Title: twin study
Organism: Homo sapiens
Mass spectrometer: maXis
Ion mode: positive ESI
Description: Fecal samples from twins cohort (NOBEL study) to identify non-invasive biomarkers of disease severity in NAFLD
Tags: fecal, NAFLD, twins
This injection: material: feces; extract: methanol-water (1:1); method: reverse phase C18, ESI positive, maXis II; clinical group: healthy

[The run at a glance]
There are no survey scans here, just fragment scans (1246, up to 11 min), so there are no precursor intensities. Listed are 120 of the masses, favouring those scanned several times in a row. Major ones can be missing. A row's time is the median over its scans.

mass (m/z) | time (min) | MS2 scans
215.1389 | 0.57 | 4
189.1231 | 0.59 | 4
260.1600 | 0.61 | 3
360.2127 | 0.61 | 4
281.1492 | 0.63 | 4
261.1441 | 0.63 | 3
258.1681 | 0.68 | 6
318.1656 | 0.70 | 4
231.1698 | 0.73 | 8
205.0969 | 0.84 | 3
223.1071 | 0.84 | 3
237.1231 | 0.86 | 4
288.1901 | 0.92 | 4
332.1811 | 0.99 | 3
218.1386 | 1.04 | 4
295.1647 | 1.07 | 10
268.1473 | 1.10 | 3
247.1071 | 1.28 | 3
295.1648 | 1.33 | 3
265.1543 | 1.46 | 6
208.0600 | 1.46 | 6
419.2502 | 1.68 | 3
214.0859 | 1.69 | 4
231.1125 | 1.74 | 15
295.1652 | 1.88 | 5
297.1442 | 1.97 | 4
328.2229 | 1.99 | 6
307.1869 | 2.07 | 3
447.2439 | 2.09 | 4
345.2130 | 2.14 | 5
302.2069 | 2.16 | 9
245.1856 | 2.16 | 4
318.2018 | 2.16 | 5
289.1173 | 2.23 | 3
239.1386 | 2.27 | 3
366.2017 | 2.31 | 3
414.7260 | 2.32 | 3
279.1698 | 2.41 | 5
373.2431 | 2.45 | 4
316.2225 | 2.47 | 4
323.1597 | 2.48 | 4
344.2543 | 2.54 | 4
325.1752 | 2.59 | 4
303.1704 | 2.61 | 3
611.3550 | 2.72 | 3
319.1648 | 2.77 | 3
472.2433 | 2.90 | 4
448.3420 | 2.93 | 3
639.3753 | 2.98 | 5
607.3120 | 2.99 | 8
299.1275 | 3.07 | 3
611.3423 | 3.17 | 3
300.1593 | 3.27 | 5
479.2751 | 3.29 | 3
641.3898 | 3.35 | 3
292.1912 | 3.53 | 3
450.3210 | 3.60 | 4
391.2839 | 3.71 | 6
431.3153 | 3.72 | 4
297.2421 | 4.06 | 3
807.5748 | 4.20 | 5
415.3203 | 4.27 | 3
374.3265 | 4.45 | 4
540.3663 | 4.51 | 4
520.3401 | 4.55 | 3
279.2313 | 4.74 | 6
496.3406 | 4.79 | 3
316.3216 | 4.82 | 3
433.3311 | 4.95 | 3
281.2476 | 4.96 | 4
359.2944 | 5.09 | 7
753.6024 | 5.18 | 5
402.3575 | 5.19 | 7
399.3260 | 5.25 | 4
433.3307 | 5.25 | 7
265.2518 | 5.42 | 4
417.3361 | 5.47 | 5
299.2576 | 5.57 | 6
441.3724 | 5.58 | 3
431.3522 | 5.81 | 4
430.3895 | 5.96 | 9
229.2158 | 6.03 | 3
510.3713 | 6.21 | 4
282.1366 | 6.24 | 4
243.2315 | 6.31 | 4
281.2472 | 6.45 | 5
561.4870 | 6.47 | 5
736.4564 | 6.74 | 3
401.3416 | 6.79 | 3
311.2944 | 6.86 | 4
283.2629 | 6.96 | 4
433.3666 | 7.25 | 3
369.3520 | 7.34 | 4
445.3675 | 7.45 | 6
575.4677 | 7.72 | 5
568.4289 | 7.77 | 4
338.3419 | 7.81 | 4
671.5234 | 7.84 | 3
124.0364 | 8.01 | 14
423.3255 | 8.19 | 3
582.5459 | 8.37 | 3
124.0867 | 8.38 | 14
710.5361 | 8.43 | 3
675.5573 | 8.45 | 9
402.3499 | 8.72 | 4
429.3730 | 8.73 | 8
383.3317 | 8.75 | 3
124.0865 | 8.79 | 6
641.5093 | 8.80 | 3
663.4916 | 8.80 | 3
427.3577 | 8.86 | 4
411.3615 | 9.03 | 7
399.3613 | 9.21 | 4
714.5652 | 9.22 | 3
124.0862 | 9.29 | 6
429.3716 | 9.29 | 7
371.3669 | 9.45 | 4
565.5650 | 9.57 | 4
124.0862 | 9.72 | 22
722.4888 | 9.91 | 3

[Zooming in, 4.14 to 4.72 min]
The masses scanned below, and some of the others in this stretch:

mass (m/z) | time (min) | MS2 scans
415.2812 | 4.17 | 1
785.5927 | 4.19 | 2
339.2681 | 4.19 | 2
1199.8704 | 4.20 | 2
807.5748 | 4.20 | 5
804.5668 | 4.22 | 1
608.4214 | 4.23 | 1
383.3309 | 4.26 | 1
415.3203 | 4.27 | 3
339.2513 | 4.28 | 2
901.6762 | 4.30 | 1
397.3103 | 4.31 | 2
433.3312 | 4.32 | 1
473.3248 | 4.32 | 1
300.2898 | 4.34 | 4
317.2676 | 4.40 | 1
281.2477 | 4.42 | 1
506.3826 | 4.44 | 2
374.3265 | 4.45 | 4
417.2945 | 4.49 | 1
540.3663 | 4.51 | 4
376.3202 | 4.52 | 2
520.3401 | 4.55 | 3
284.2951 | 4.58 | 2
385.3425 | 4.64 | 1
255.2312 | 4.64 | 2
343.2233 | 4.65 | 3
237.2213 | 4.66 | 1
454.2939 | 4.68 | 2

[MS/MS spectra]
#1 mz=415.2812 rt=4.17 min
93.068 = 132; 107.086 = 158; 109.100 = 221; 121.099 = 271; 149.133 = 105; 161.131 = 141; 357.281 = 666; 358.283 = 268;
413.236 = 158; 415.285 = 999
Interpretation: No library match. Formula: undetermined. Low-mass fragments fit 149.133 C11H17+, 107.086 C8H11+.

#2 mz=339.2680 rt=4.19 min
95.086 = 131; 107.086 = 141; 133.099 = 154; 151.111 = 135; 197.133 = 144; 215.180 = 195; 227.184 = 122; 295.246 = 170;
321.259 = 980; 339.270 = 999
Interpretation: Best ion formula, uncertain: C24H35O+.
Fragment ions: 95.086: C7H11+ | 107.086: C8H11+ | 151.111: C10H15O+ (loss of C14H20) | 197.133: C15H17+ (loss of C9H18O) | 215.180: C16H23+ (loss of C8H12O) | 321.259: C24H33+ (loss of H2O) | 339.270: C24H35O+ precursor

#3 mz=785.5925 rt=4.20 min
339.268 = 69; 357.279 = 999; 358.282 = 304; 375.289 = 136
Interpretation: Ion formula C48H81O8+; adduct and structure open. Class: Steroids and steroid derivatives.
Fragment ions: 339.268: C24H35O+ | 357.279: C24H37O2+ | 375.289: C24H39O3+

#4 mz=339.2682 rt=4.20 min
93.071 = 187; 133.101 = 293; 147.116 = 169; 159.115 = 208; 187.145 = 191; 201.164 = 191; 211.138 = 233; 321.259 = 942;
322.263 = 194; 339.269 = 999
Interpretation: Best ion formula, uncertain: C24H35O+.
Fragment ions: 93.071: C7H9+ | 133.101: C10H13+ | 147.116: C11H15+ (loss of C13H20O) | 201.164: C15H21+ (loss of C9H14O) | 321.259: C24H33+ (loss of H2O) | 339.269: C24H35O+ precursor
Structure candidates for C24H34O [M+H]+, most likely first: CC12CCC3C(CCC4CC(=C5C=CC=C5)CCC43C)C1CCC2O: 12% | C=C1CC2(C)C(CCC23OCCC3=CC)C2CCC3=CCCCC3C12: 4% | other: 84%

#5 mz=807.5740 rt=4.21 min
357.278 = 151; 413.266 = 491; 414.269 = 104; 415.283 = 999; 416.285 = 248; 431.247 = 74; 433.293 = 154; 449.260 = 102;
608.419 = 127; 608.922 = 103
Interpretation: Ion formula C48H80NaO8+; adduct and structure open. Class: Steroids and steroid derivatives.
Fragment ions: 357.278: C24H37O2+

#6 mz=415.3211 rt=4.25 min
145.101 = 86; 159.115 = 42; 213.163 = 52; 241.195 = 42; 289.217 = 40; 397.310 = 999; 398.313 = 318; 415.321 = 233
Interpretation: [M+H-2H2O]+ of C27H46O5; probably trihydroxycholestanoic acid, CC(CCCC(C)C1CCC2C3C(O)CC4CC(O)CCC4(C)C3CC(O)C12C)C(=O)O or a near isomer. Class: Steroids and steroid derivatives.
Fragment ions: 145.101: C11H13+ | 213.163: C16H21+ | 241.195: C18H25+ (loss of C9H18O3) | 289.217: C19H29O2+ (loss of C8H14O) | 397.310: C27H41O2+ (loss of H2O) | 415.321: C27H43O3+ precursor
Structure candidates for C27H46O5 [M+H-2H2O]+, most likely first: trihydroxycholestanoic acid, CC(CCCC(C)C1CCC2C3C(O)CC4CC(O)CCC4(C)C3CC(O)C12C)C(=O)O: 22% | CC(CCCC(C)C1CC(O)C2C3C(O)CC4CC(O)CCC4(C)C3CCC12C)C(=O)O: 4% | CCC1C(O)C2C(CC(O)C3(C)C(C(C)CC(C)C(=O)O)CCC23)C2(C)CCC(O)CC12: 3% | other: 71%

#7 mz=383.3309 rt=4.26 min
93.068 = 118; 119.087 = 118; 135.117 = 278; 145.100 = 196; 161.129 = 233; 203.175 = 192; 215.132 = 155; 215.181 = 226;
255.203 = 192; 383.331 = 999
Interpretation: Best ion formula, uncertain: C27H43O+.

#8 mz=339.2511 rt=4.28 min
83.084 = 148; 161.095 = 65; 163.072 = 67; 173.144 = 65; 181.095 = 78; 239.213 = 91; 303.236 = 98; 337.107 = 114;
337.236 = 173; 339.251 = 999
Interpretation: Best ion formula, uncertain: C18H36NaO4+. A better scan would help confirm this.

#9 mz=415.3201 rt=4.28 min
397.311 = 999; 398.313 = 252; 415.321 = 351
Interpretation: Ion formula C27H43O3+; adduct and structure open. Class: Steroids and steroid derivatives.
Fragment ions: 397.311: C27H41O2+ (loss of H2O) | 415.321: C27H43O3+ precursor

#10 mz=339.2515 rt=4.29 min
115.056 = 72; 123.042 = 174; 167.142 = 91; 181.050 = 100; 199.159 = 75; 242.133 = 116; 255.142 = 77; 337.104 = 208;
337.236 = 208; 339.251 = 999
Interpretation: Best ion formula, uncertain: C18H36NaO4+. A better scan would help confirm this.

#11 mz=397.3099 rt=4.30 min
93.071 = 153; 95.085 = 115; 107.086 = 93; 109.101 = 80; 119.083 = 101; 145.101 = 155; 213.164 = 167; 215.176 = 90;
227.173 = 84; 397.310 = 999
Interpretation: Best ion formula, uncertain: C27H41O2+.
Fragment ions: 95.085: C7H11+ | 107.086: C8H11+ | 109.101: C8H13+ | 145.101: C11H13+ | 213.164: C16H21+ (loss of C11H20O2) | 397.310: C27H41O2+ precursor

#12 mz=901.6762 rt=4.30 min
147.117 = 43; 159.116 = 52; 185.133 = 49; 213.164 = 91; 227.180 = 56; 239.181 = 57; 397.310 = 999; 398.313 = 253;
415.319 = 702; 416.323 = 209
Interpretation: Appears at about the same time as scan 6, and the two masses fit one molecule, C27H46O5, as [M+H-2H2O]+ there and [2M+H]+ here. That would make the ion C54H93O10+.
Fragment ions: 147.117: C11H15+ | 159.116: C12H15+ | 185.133: C14H17+ | 213.164: C16H21+ | 397.310: C27H41O2+ | 415.319: C27H43O3+

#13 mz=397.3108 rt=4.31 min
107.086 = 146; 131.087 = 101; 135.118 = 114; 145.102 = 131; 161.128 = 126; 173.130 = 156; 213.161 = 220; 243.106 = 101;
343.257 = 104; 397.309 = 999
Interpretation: Best ion formula, uncertain: C27H41O2+.

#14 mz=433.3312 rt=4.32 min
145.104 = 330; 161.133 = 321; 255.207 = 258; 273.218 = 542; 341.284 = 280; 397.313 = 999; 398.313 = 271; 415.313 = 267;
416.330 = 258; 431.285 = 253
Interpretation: Comes out with scan 6, and together they fit one molecule, C27H46O5, as [M+H-2H2O]+ there and [M+H-H2O]+ here. So this ion is probably C27H45O4+.

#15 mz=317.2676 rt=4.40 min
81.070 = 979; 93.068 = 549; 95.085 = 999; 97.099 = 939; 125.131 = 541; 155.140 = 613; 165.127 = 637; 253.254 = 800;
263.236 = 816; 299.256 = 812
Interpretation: Ion formula C18H37O4+; adduct and structure open. Class: Fatty Acyls.
Fragment ions: 81.070: C6H9+ | 95.085: C7H11+ | 125.131: C9H17+ (loss of C9H20O4) | 165.127: C11H17O+ | 253.254: C17H33O+ (loss of CH2O2 + H2O) | 263.236: C18H31O+ (loss of 3 H2O) | 299.256: C18H35O3+ (loss of H2O)

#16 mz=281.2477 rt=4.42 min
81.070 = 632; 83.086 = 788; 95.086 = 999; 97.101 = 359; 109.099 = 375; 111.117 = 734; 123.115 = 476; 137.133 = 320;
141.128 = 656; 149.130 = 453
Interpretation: Ion formula C18H33O2+; adduct and structure open.
Fragment ions: 81.070: C6H9+ | 83.086: C6H11+ (loss of C12H22O2) | 95.086: C7H11+ (loss of C11H22O2) | 97.101: C7H13+ (loss of C11H20O2) | 111.117: C8H15+ (loss of C10H18O2) | 137.133: C10H17+ (loss of C8H16O2) | 141.128: C9H17O+ (loss of C9H16O)

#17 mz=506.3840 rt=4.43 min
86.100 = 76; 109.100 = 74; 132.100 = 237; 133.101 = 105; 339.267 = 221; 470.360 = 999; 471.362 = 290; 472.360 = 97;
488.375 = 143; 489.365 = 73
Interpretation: Tentatively leucinodeoxycholic acid, CC(C)CC(NC(=O)CCC(C)C1CCC2C3CCC4CC(O)CCC4(C)C3CC(O)C12C)C(=O)O or a related isomer (C30H51NO5, [M+H]+). Class: Steroids and steroid derivatives.
Fragment ions: 109.100: C8H13+ | 470.360: C30H48NO3+ (loss of 2 H2O) | 488.375: C30H50NO4+ (loss of H2O)
Structure candidates for C30H51NO5 [M+H]+, most likely first: leucinodeoxycholic acid, CC(C)CC(NC(=O)CCC(C)C1CCC2C3CCC4CC(O)CCC4(C)C3CC(O)C12C)C(=O)O: 43% | Ile-DCA, CCC(C)C(NC(=O)CCC(C)C1CCC2C3CCC4CC(O)CCC4(C)C3CC(O)C12C)C(=O)O: 7% | other: 50%

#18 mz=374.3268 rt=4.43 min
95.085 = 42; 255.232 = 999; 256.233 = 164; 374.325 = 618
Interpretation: Best ion formula, uncertain: C21H44NO4+. A better scan would help confirm this.
Fragment ions: 95.085: C7H11+ | 255.232: C16H31O2+ (loss of C5H13NO2) | 374.325: C21H44NO4+ precursor

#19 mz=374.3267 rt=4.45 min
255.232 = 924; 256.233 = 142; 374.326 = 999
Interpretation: [M]+ of C21H44NO4; probably bis(2-hydroxyethyl)-methyl-(2-tetradecanoyloxyethyl)azanium, CCCCCCCCCCCCCC(=O)OCC[N+](C)(CCO)CCO or a near isomer.
Fragment ions: 255.232: C16H31O2+ (loss of C5H13NO2) | 374.326: C21H44NO4+ precursor

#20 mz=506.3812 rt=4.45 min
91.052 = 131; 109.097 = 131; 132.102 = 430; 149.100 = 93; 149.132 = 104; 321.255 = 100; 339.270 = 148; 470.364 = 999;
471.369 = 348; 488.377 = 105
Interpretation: Ion formula C30H52NO5+; adduct and structure open. Class: Steroids and steroid derivatives.
Fragment ions: 132.102: C6H14NO2+ | 149.132: C11H17+ | 470.364: C30H48NO3+ (loss of 2 H2O)
Structure candidates for C30H51NO5 [M+H]+, most likely first: leucinodeoxycholic acid, CC(C)CC(NC(=O)CCC(C)C1CCC2C3CCC4CC(O)CCC4(C)C3CC(O)C12C)C(=O)O: 21% | COC(=O)C(NC(=O)CCC(C)C1CCC2C3C(O)CC4CC(O)CCC4(C)C3CCC12C)C(C)C: 7% | CC(C)CC(NC(=O)CCC(C)C1CCC2C3CC(O)C4CC(O)CCC4(C)C3CCC12C)C(=O)O (in silico): 5% | CC(CCC(=O)NCCCCCC(=O)O)C1CCC2C3C(O)CC4CC(O)CCC4(C)C3CCC12C: 4% | other: 63%

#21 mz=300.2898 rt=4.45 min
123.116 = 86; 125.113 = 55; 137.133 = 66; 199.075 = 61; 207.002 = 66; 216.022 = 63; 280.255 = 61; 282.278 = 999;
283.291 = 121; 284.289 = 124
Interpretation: Ion C18H38NO2+, likely [M+H]+ of C18H37NO2; structure open.
Fragment ions: 123.116: C9H15+ | 137.133: C10H17+ | 282.278: C18H36NO+ (loss of H2O)
Structure candidates for C18H37NO2 [M+H]+, most likely first: 3-dehydro-sphinganine, CCCCCCCCCCCCCCCC(=O)C(N)CO: 10% | other: 90%

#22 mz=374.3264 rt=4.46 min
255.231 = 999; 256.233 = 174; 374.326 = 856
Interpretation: [M]+ of C21H44NO4; probably bis(2-hydroxyethyl)-methyl-(2-tetradecanoyloxyethyl)azanium, CCCCCCCCCCCCCC(=O)OCC[N+](C)(CCO)CCO or a near isomer.
Fragment ions: 255.231: C16H31O2+ (loss of C5H13NO2) | 374.326: C21H44NO4+ precursor

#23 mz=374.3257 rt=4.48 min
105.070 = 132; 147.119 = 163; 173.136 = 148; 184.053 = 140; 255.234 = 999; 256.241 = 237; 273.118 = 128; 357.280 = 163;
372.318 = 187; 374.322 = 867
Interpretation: Best ion formula, uncertain: C21H44NO4+. A better scan would help confirm this.

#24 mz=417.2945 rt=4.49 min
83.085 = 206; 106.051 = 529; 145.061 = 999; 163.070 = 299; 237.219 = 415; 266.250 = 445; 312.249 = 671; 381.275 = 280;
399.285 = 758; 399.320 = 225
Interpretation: Ion C21H41N2O6+, likely [M+H]+ of C21H40N2O6; structure open. Class: Carboxylic acids and derivatives.
Fragment ions: 83.085: C6H11+ | 106.051: C3H8NO3+ | 145.061: C5H9N2O3+ | 163.070: C5H11N2O4+ | 237.219: C16H29O+ (loss of C5H12N2O5) | 381.275: C21H37N2O4+ (loss of 2 H2O) | 399.285: C21H39N2O5+ (loss of H2O)
Structure candidates for C21H40N2O6 [M+H]+, most likely first: CCCCCCCCCCCCCC(O)CC(=O)NCC(=O)NC(CO)C(=O)O (in silico): 20% | CC(C)CCCCCCCCCCC(O)CC(=O)NCC(=O)NC(CO)C(=O)O (in silico): 4% | other: 76%

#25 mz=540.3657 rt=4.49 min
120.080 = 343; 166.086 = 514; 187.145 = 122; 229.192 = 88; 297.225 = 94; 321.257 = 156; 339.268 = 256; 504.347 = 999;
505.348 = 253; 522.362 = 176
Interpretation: [M+H]+ of C33H49NO5; probably Phe-DCA, CC(CCC(=O)NC(Cc1ccccc1)C(=O)O)C1CCC2C3CCC4CC(O)CCC4(C)C3CC(O)C12C or a near isomer. Class: Steroids and steroid derivatives.
Fragment ions: 120.080: C8H10N+ | 166.086: C9H12NO2+ | 321.257: C24H33+ | 339.268: C24H35O+ | 504.347: C33H46NO3+ (loss of 2 H2O)

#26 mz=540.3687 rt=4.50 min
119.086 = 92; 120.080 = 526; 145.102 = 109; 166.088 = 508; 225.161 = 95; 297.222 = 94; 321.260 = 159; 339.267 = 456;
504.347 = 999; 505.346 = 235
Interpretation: Ion C33H50NO5+, likely [M+H]+ of C33H49NO5; structure open. Class: Steroids and steroid derivatives. A better scan would help confirm this.
Fragment ions: 119.086: C9H11+ | 120.080: C8H10N+ | 297.222: C21H29O+ | 339.267: C24H35O+ | 504.347: C33H46NO3+ (loss of 2 H2O)
Structure candidates for C33H49NO5 [M+H]+, most likely first: Phe-DCA, CC(CCC(=O)NC(Cc1ccccc1)C(=O)O)C1CCC2C3CCC4CC(O)CCC4(C)C3CC(O)C12C: 6% | Phenylalanine conjugated chenodeoxycholic acid, CC(CCC(=O)NC(Cc1ccccc1)C(=O)O)C1CCC2C3C(O)CC4CC(O)CCC4(C)C3CCC12C: 5% | other: 89%

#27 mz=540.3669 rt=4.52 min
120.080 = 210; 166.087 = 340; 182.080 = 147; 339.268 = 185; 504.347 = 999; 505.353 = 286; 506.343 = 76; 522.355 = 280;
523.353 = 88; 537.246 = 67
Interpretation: [M+H]+ of C33H49NO5; probably Phe-DCA, CC(CCC(=O)NC(Cc1ccccc1)C(=O)O)C1CCC2C3CCC4CC(O)CCC4(C)C3CC(O)C12C or a near isomer. Class: Steroids and steroid derivatives.
Fragment ions: 120.080: C8H10N+ | 182.080: C9H12NO3+ | 339.268: C24H35O+ | 504.347: C33H46NO3+ (loss of 2 H2O) | 522.355: C33H48NO4+ (loss of H2O)

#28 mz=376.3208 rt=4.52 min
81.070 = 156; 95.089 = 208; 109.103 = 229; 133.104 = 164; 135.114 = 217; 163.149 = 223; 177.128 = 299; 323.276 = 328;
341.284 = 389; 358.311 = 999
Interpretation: Ion formula C24H42NO2+; adduct and structure open. A better scan would help confirm this.

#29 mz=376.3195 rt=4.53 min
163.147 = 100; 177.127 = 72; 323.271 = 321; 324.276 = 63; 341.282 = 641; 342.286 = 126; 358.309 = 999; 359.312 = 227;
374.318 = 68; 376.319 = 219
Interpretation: Tentatively CC(CCC(N)=O)C1CCC2C3CCC4CC(O)CCC4(C)C3CCC12C or a related isomer (C24H41NO2, [M+H]+). Class: Steroids and steroid derivatives.
Fragment ions: 163.147: C12H19+ | 177.127: C12H17O+ (loss of C12H25NO) | 323.271: C24H35+ (loss of 2 H2O + NH3) | 341.282: C24H37O+ (loss of H2O + NH3) | 358.309: C24H40NO+ (loss of H2O) | 376.319: C24H42NO2+ precursor
Structure candidates for C24H41NO2 [M+H]+, most likely first: CC(CCC(N)=O)C1CCC2C3CCC4CC(O)CCC4(C)C3CCC12C: 36% | CC(CCC(N)=O)C1CCC2C3C(O)CC4CCCCC4(C)C3CCC12C: 17% | other: 47%

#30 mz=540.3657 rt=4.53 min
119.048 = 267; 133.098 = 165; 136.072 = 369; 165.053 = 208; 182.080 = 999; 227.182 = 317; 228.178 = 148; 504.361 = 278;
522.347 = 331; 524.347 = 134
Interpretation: Ion C33H50NO5+, likely [M+H]+ of C33H49NO5; structure open.

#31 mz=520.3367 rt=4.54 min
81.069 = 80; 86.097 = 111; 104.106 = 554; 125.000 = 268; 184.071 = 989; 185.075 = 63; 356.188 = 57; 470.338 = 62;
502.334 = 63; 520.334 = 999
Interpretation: lysophosphatidylcholine; LPC 18:2; C26H50NO7P; [M+H]+.
Fragment ions: 81.069: C6H9+ | 86.097: C5H12N+ | 104.106: C5H14NO+ | 125.000: C2H6O4P+

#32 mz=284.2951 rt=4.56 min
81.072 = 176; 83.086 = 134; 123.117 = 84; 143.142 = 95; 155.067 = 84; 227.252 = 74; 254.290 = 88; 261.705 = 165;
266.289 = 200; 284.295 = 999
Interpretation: Ion formula C18H38NO+; adduct and structure open.

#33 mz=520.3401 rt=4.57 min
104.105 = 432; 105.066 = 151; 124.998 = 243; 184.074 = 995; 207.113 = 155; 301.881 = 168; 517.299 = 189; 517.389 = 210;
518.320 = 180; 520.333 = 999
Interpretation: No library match. Formula: undetermined.

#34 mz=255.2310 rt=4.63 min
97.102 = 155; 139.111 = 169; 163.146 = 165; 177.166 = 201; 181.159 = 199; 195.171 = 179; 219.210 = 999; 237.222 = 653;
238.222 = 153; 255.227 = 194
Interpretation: Ion formula C16H31O2+; adduct and structure open.
Fragment ions: 97.102: C7H13+ (loss of C9H18O2) | 139.111: C9H15O+ (loss of C7H16O) | 181.159: C12H21O+ (loss of C4H10O) | 219.210: C16H27+ (loss of 2 H2O) | 237.222: C16H29O+ (loss of H2O)

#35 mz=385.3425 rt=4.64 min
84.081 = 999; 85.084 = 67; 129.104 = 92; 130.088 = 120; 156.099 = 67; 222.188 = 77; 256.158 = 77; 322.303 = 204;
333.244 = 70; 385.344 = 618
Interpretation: Tentatively Lys-C16:0, CCCCCCCCCCCCCCCC(=O)NC(CCCCN)C(=O)O or a related isomer (C22H44N2O3, [M+H]+). Class: Carboxylic acids and derivatives.
Fragment ions: 84.081: C5H10N+ | 385.344: C22H45N2O3+ precursor
Structure candidates for C22H44N2O3 [M+H]+, most likely first: Lys-C16:0, CCCCCCCCCCCCCCCC(=O)NC(CCCCN)C(=O)O: 9% | 2-amino-6-(hexadecanoylamino)hexanoic acid, CCCCCCCCCCCCCCCC(=O)NCCCCC(N)C(=O)O: 5% | other: 86%

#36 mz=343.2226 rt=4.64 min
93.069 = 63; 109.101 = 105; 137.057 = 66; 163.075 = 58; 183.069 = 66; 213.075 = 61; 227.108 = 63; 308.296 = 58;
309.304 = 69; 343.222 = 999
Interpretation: Best ion formula, uncertain: C20H32NaO3+. A better scan would help confirm this.

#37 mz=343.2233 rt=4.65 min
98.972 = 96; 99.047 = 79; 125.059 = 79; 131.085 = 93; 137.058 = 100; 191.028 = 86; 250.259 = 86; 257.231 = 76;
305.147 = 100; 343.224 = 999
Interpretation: Best ion formula, uncertain: C20H32NaO3+. A better scan would help confirm this.

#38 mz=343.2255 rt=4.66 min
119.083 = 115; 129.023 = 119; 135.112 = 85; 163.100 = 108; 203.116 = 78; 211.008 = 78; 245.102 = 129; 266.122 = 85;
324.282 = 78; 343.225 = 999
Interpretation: Best ion formula, uncertain: C20H32NaO3+. A better scan would help confirm this.

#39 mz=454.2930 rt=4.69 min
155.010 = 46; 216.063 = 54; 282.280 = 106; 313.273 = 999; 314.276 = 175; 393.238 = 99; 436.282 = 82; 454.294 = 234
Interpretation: Fragments are those of a lysophosphatidylethanolamine. Mass fits LPE 16:0, C21H44NO7P, as [M+H]+. The spectrum gives chain length, not branching or attachment site.
Fragment ions: 155.010: C3H8O5P+ | 216.063: C5H15NO6P+ | 313.273: C19H37O3+ (loss of C2H8NO4P) | 393.238: C19H38O6P+ (loss of C2H7NO) | 436.282: C21H43NO6P+ (loss of H2O) | 454.294: C21H45NO7P+ precursor

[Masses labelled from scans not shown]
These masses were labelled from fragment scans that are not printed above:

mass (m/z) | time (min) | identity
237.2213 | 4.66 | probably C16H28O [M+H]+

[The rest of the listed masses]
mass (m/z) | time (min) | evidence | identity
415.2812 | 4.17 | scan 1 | not assigned
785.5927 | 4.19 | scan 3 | C48H81O8+
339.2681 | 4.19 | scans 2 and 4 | tentatively C24H35O+
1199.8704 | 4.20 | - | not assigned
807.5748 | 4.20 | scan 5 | C48H80NaO8+
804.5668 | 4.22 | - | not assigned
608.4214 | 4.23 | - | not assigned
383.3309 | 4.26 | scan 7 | tentatively C27H43O+
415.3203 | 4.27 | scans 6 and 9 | likely trihydroxycholestanoic acid or an isomer, C27H46O5 [M+H-2H2O]+
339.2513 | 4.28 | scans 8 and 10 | tentatively C18H36NaO4+
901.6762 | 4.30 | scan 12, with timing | probably [2M+H]+ of the molecule that gives 415.3203 (likely trihydroxycholestanoic acid or an isomer)
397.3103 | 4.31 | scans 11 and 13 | tentatively C27H41O2+
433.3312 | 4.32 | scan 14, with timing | probably [M+H-H2O]+ of the molecule that gives 415.3203 (likely trihydroxycholestanoic acid or an isomer)
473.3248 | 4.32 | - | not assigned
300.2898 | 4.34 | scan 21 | probably C18H37NO2 [M+H]+
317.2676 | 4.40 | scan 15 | C18H37O4+
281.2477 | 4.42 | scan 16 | C18H33O2+
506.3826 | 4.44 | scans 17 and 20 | tentatively leucinodeoxycholic acid or an isomer, C30H51NO5 [M+H]+
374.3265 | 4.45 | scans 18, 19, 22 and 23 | likely bis(2-hydroxyethyl)-methyl-(2-tetradecanoyloxyethyl)azanium or an isomer, C21H44NO4 [M]+, usually a lab contaminant
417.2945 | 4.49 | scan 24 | probably C21H40N2O6 [M+H]+
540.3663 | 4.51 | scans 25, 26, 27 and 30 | likely Phe-DCA or an isomer, C33H49NO5 [M+H]+
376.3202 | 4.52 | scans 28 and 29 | tentatively CC(CCC(N)=O)C1CCC2C3CCC4CC(O)CCC4(C)C3CCC12C or an isomer, C24H41NO2 [M+H]+
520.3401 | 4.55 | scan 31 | LPC 18:2, C26H50NO7P [M+H]+
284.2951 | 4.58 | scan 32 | probably C18H38NO+
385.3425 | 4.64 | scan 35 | tentatively Lys-C16:0 or an isomer, C22H44N2O3 [M+H]+
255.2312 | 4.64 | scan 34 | C16H31O2+
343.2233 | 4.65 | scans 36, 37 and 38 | tentatively C20H32NaO3+
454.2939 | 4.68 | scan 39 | LPE 16:0, C21H44NO7P [M+H]+

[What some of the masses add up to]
- At 4.27 min, 3 masses probably come from one molecule, likely trihydroxycholestanoic acid or an isomer (C27H46O5): 415.3203 [M+H-2H2O]+, 433.3312 [M+H-H2O]+ and 901.6762 [2M+H]+.